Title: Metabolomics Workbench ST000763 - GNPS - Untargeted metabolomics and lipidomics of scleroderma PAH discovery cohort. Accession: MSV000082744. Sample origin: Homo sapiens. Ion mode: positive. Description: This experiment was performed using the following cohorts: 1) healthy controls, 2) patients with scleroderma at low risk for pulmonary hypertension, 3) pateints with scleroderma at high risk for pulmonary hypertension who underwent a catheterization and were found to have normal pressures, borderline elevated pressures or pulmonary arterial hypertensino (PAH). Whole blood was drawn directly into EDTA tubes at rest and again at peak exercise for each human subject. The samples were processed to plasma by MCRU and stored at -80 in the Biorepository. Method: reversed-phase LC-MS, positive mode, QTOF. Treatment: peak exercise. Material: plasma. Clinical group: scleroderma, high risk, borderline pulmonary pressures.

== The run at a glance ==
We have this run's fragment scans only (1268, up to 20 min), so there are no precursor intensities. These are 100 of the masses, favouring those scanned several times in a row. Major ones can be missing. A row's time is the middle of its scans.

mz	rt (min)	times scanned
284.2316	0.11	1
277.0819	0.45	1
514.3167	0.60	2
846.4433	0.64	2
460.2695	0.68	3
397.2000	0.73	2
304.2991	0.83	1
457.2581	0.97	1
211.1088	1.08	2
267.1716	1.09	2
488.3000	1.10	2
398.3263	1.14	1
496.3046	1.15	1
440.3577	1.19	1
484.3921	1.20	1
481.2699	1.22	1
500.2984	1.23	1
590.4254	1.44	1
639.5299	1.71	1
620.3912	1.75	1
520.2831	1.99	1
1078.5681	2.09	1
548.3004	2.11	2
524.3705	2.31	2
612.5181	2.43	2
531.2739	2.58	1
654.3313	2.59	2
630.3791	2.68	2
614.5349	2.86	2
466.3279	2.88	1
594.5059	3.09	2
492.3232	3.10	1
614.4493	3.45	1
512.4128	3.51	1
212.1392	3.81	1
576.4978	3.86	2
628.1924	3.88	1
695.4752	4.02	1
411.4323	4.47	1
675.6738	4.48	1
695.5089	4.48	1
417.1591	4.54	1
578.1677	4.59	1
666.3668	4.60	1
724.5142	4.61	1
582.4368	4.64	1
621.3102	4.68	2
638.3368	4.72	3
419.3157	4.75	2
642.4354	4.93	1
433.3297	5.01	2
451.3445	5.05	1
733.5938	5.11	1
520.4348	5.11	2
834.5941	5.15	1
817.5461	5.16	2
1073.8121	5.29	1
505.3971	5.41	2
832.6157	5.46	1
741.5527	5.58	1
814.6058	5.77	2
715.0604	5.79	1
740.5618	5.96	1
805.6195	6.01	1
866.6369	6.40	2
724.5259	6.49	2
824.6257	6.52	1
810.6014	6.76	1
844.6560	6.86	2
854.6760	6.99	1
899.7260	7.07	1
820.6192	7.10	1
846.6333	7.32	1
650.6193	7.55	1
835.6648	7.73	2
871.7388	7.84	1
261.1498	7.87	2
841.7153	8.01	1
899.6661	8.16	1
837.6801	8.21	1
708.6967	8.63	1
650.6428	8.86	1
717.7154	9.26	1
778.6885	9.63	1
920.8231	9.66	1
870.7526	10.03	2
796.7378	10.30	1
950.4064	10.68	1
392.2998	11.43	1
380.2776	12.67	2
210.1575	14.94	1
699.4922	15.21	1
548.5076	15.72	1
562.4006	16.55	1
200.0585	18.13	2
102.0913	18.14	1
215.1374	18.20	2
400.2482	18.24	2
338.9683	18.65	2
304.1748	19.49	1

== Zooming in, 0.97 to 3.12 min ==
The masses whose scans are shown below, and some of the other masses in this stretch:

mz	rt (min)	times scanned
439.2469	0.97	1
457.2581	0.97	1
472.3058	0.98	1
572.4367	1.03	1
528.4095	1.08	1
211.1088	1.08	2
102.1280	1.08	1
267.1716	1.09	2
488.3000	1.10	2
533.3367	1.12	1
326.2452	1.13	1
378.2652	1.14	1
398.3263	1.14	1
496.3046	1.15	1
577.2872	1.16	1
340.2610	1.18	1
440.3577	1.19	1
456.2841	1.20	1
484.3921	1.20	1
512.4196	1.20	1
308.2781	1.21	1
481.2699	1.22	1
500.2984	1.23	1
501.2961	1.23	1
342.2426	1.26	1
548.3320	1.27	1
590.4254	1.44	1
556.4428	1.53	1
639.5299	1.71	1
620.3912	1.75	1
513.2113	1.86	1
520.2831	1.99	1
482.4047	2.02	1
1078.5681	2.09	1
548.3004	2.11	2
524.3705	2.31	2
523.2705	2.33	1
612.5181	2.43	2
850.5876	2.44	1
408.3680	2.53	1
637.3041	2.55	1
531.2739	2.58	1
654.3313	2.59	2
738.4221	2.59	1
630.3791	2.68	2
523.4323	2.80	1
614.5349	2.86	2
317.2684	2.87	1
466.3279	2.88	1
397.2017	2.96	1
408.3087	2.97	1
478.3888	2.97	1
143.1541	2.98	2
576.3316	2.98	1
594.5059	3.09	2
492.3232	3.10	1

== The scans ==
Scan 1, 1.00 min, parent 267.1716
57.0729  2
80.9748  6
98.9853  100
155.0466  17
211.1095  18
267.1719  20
[M+H]+ of C12H27O4P: Tributyl phosphate, CCCCOP(=O)(OCCCC)OCCCC. (p = 0.92). Class: Organic phosphoric acids and derivatives.
Structure candidates for C12H27O4P [M+H]+, most likely first:
  92% Tributyl phosphate, CCCCOP(=O)(OCCCC)OCCCC
  8% none of these
Peak assignments:
  80.9748: H2O3P+
  98.9853: H4O4P+
  155.0466: C4H12O4P+
  211.1095: C8H20O4P+ (*OP(=O)(OCCCC)OCCCC)
  267.1719: C12H28O4P+ precursor

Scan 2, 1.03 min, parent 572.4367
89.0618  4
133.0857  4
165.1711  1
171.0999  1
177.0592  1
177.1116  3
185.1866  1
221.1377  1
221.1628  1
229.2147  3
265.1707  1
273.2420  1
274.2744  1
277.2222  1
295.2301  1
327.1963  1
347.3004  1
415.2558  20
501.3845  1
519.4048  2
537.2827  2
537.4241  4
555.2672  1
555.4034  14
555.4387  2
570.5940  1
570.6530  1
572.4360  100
Tentatively CCCCCCCCCCOCCOCCOCCOCCOCCOCCOCCOCCOCCO or a related isomer (C28H58O10, [M+NH4]+). A better scan would help confirm this. (p = 0.53).
Peak assignments:
  133.0857: C6H13O3+
  177.1116: C8H17O4+
  221.1377: C10H21O5+
  273.2420: C16H33O3+
  274.2744: C16H36NO2+
  415.2558: C18H39O10+
  572.4360: C28H62NO10+ precursor

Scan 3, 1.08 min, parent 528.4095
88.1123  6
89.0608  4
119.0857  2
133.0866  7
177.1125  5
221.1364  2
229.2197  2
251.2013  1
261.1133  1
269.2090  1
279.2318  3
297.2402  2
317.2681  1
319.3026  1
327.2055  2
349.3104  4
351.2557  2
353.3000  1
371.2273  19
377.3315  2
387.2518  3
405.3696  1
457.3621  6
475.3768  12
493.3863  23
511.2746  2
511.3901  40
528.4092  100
Ion formula probably C26H58NO9+.

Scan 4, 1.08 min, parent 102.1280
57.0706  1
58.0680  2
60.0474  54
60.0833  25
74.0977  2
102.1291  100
Ion formula probably C6H16N+.

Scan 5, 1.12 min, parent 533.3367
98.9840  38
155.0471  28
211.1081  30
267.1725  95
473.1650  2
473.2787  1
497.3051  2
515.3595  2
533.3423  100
Comes out with scan 1, and together they fit one molecule, C12H27O4P, as [M+H]+ there and [2M+H]+ here. Without that clue: The ion at 267.1725 would be the monomer if this is a proton-bound dimer. Tentative formulas, best first: C26H50N2O7P+, score 0.08. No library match.

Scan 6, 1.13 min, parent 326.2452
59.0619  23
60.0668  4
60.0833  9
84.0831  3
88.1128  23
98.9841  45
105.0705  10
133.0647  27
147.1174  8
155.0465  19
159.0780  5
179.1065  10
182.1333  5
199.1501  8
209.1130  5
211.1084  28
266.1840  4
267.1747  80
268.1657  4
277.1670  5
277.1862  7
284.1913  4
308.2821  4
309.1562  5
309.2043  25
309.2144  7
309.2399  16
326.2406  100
Small ions: 147.1174 C11H15+, 105.0705 C8H9+, 88.1128 C5H14N+. Formula: undetermined. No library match.

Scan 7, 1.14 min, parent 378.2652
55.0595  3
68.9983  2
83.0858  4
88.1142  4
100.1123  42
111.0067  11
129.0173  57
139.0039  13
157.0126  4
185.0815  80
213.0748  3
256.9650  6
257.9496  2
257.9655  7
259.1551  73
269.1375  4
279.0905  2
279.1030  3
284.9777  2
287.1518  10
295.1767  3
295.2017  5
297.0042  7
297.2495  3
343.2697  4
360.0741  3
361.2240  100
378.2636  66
Likely formula C22H35NO4 ([M+H]+, ion C22H36NO4+). A better scan would help confirm this. (p = 0.78).
Structure candidates for C22H35NO4 [M+H]+, most likely first:
  12% CCCCCCCCOC(=O)c1ccccc1C(=O)OCCN(CC)CC
  88% none of these
Peak assignments:
  83.0858: C6H11+
  100.1123: C6H14N+
  111.0067: C5H3O3+
  129.0173: C5H5O4+
  185.0815: C9H13O4+
  378.2636: C22H36NO4+ precursor

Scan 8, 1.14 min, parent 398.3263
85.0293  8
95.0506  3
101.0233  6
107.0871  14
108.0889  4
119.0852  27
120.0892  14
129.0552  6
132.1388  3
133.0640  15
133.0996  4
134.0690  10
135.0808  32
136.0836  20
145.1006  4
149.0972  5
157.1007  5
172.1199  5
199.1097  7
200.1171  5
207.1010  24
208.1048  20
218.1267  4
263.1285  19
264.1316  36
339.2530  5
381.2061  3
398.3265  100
Ion formula probably C23H44NO4+.

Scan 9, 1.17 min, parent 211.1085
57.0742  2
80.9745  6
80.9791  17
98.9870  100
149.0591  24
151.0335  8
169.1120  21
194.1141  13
Composition C8H20O4P+; not identified further. A better scan would help confirm this. Some main peaks are unassigned, so the spectrum may be mixed.

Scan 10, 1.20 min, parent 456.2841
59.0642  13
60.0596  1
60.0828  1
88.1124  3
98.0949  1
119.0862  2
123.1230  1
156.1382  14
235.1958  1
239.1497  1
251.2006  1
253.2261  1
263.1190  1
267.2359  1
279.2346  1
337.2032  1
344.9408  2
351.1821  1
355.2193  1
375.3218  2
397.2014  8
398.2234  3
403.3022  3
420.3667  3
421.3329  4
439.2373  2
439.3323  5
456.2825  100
Small ions: 119.0862 C9H11+, 88.1124 C5H14N+. Formula: undetermined. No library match.

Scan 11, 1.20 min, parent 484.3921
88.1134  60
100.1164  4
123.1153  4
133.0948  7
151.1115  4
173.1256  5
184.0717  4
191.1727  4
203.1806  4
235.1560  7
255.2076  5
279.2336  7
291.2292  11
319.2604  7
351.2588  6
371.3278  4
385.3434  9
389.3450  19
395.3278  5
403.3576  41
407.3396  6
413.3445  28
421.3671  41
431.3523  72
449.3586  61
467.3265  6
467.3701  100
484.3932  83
Neutral losses: H2O + NH3 to 449.3586. Small ions: 88.1134 C5H14N+. Formula: undetermined. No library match.

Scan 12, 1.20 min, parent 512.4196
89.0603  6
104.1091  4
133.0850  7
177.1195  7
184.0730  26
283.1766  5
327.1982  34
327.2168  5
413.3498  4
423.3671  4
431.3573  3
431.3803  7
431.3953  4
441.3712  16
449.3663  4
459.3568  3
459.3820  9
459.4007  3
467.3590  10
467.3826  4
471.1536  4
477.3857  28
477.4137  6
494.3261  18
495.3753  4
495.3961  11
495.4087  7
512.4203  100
Neutral losses: NH3 to 495.3961, H2O + NH3 to 477.3857. Small ions: 89.0603 C4H9O2+. Formula: undetermined. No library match.

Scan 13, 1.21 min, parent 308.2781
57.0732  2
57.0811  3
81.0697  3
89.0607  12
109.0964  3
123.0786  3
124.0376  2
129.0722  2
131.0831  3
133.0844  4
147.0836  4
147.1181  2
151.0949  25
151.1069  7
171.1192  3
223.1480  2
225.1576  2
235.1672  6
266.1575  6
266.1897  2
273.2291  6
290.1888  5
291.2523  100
Ion formula probably C16H38NO4+. This spectrum alone may not be enough to confirm it. (p = 0.60).
Structure candidates for C16H34O4 [M+NH4]+, most likely first:
  21% 2-[2-(2-decoxyethoxy)ethoxy]ethanol, CCCCCCCCCCOCCOCCOCCO
  10% 2-[2-(2-decan-2-yloxyethoxy)ethoxy]ethanol, CCCCCCCCC(C)OCCOCCOCCO
  69% none of these
Peak assignments:
  291.2523: C16H35O4+

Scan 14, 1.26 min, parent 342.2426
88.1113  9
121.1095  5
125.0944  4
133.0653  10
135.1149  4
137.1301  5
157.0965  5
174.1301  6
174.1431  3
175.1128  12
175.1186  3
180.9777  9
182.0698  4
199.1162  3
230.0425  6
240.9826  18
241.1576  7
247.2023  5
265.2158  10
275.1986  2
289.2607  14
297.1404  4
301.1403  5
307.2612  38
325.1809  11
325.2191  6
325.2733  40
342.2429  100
Ion formula probably C22H32NO2+.

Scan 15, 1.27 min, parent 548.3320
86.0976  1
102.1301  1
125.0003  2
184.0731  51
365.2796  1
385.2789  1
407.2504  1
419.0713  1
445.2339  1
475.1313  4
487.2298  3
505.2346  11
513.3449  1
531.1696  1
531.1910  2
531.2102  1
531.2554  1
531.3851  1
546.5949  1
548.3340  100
Ion formula probably C27H51NO8P+. (p = 0.82).
Peak assignments:
  184.0731: C5H15NO4P+
  548.3340: C27H51NO8P+ precursor

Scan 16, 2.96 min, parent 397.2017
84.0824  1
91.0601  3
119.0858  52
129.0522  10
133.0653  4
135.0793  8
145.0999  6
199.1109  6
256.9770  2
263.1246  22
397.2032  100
Composition C24H29O5+; not identified further. A better scan would help confirm this. (p = 0.94).
Structure candidates for C24H30O6 [M+H-H2O]+, most likely first:
  17% Dimethyldibenzylidene sorbitol, Cc1ccc(C2OC3COC(c4ccc(C)c(C)c4)OC3C(C(O)CO)O2)cc1C
  6% Cc1ccc(C)c(C2OC3COC(c4cc(C)ccc4C)OC3C(C(O)CO)O2)c1
  77% none of these
Peak assignments:
  119.0858: C9H11+
  133.0653: C9H9O+
  199.1109: C14H15O+
  397.2032: C24H29O5+ precursor

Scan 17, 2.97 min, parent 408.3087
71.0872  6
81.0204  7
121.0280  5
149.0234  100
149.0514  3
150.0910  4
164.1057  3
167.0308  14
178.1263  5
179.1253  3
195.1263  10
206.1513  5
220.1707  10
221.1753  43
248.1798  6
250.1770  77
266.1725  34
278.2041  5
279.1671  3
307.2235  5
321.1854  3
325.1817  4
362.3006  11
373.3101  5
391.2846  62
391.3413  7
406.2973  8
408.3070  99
Neutral losses: NH3 to 391.2846. Tentative formulas, best first: C22H43NNaO4+, score 0.09. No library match.

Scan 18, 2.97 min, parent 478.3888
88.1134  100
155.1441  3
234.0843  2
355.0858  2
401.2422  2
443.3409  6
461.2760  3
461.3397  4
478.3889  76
Composition C29H52NO4+; not identified further. A better scan would help confirm this.

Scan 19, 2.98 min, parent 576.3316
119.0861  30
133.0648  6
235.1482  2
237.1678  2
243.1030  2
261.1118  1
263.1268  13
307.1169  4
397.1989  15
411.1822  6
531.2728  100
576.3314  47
Neutral losses: C2H7N to 531.2728. Small ions: 119.0861 C9H11+. Tentative formulas, best first: C35H46NO6+, score 0.24. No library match.

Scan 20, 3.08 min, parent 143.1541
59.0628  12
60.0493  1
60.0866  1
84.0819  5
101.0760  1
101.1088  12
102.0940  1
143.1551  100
Ion formula probably C8H19N2+. Another ion of the same compound would help confirm this.

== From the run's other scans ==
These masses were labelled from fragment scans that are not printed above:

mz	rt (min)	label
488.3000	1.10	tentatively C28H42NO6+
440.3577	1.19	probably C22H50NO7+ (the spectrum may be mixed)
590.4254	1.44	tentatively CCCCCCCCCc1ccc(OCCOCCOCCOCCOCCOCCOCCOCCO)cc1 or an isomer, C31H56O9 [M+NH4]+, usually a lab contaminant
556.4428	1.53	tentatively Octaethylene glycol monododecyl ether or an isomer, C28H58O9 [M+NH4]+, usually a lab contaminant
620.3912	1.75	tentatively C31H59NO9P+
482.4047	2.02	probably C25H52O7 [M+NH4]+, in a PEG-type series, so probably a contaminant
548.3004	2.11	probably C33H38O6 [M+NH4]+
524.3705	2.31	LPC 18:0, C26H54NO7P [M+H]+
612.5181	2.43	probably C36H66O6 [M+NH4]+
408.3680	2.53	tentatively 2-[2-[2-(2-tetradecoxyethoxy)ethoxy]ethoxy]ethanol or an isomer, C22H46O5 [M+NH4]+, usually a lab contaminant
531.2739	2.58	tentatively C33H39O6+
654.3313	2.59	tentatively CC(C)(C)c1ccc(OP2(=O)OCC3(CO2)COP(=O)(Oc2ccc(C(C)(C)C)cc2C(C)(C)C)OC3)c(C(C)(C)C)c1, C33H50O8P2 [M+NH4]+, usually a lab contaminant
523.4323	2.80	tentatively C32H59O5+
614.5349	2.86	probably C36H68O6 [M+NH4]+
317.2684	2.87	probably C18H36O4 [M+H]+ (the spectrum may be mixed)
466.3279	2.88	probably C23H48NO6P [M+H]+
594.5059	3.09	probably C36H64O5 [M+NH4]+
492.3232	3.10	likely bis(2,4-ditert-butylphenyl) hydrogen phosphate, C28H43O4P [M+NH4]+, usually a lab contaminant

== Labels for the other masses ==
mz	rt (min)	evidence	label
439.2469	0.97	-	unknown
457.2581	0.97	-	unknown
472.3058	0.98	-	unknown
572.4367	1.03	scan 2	tentatively CCCCCCCCCCOCCOCCOCCOCCOCCOCCOCCOCCOCCO or an isomer, C28H58O10 [M+NH4]+, usually a lab contaminant
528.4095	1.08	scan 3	tentatively C26H58NO9+
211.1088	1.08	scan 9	probably C8H20O4P+ (the spectrum may be mixed)
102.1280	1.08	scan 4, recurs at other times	tentatively C6H16N+ (perhaps background, or a peak's tail)
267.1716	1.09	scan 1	Tributyl phosphate, C12H27O4P [M+H]+, usually a lab contaminant
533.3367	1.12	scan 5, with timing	probably [2M+H]+ of the molecule that gives 267.1716 (Tributyl phosphate), usually a lab contaminant
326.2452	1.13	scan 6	unknown
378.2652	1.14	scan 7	probably C22H35NO4 [M+H]+
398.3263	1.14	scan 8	tentatively C23H44NO4+
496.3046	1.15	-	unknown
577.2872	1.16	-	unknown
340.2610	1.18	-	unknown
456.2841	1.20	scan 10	unknown
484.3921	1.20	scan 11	unknown
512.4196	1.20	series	probably an ethoxylated polymer, in a series with steps of C2H4O
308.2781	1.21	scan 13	tentatively C16H38NO4+
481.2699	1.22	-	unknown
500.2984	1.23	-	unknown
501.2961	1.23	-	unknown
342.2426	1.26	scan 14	tentatively C22H32NO2+
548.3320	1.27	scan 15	tentatively C27H51NO8P+
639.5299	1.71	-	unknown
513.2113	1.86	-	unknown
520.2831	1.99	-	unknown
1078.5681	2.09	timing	probably [2M+NH4]+ of the molecule that gives 548.3004 (C33H38O6)
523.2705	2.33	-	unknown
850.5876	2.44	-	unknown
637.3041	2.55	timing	probably [M+H]+ of the molecule that gives 654.3313 (C33H50O8P2), usually a lab contaminant
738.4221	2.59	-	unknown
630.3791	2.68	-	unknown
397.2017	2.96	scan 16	probably C24H29O5+
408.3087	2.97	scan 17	unknown
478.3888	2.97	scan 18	probably C29H52NO4+
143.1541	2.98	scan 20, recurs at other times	tentatively C8H19N2+ (perhaps background, or a peak's tail)
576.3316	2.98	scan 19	unknown

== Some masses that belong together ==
- At 1.09 min, 2 masses probably come from one molecule, Tributyl phosphate (C12H27O4P), usually a lab contaminant: 267.1716 [M+H]+ and 533.3367 [2M+H]+.
- At 2.11 min, 2 masses probably come from one molecule, C33H38O6: 548.3004 [M+NH4]+ and 1078.5681 [2M+NH4]+.
- At 2.59 min, 2 masses probably come from one molecule, tentatively CC(C)(C)c1ccc(OP2(=O)OCC3(CO2)COP(=O)(Oc2ccc(C(C)(C)C)cc2C(C)(C)C)OC3)c(C(C)(C)C)c1 (C33H50O8P2), usually a lab contaminant: 654.3313 [M+NH4]+ and 637.3041 [M+H]+.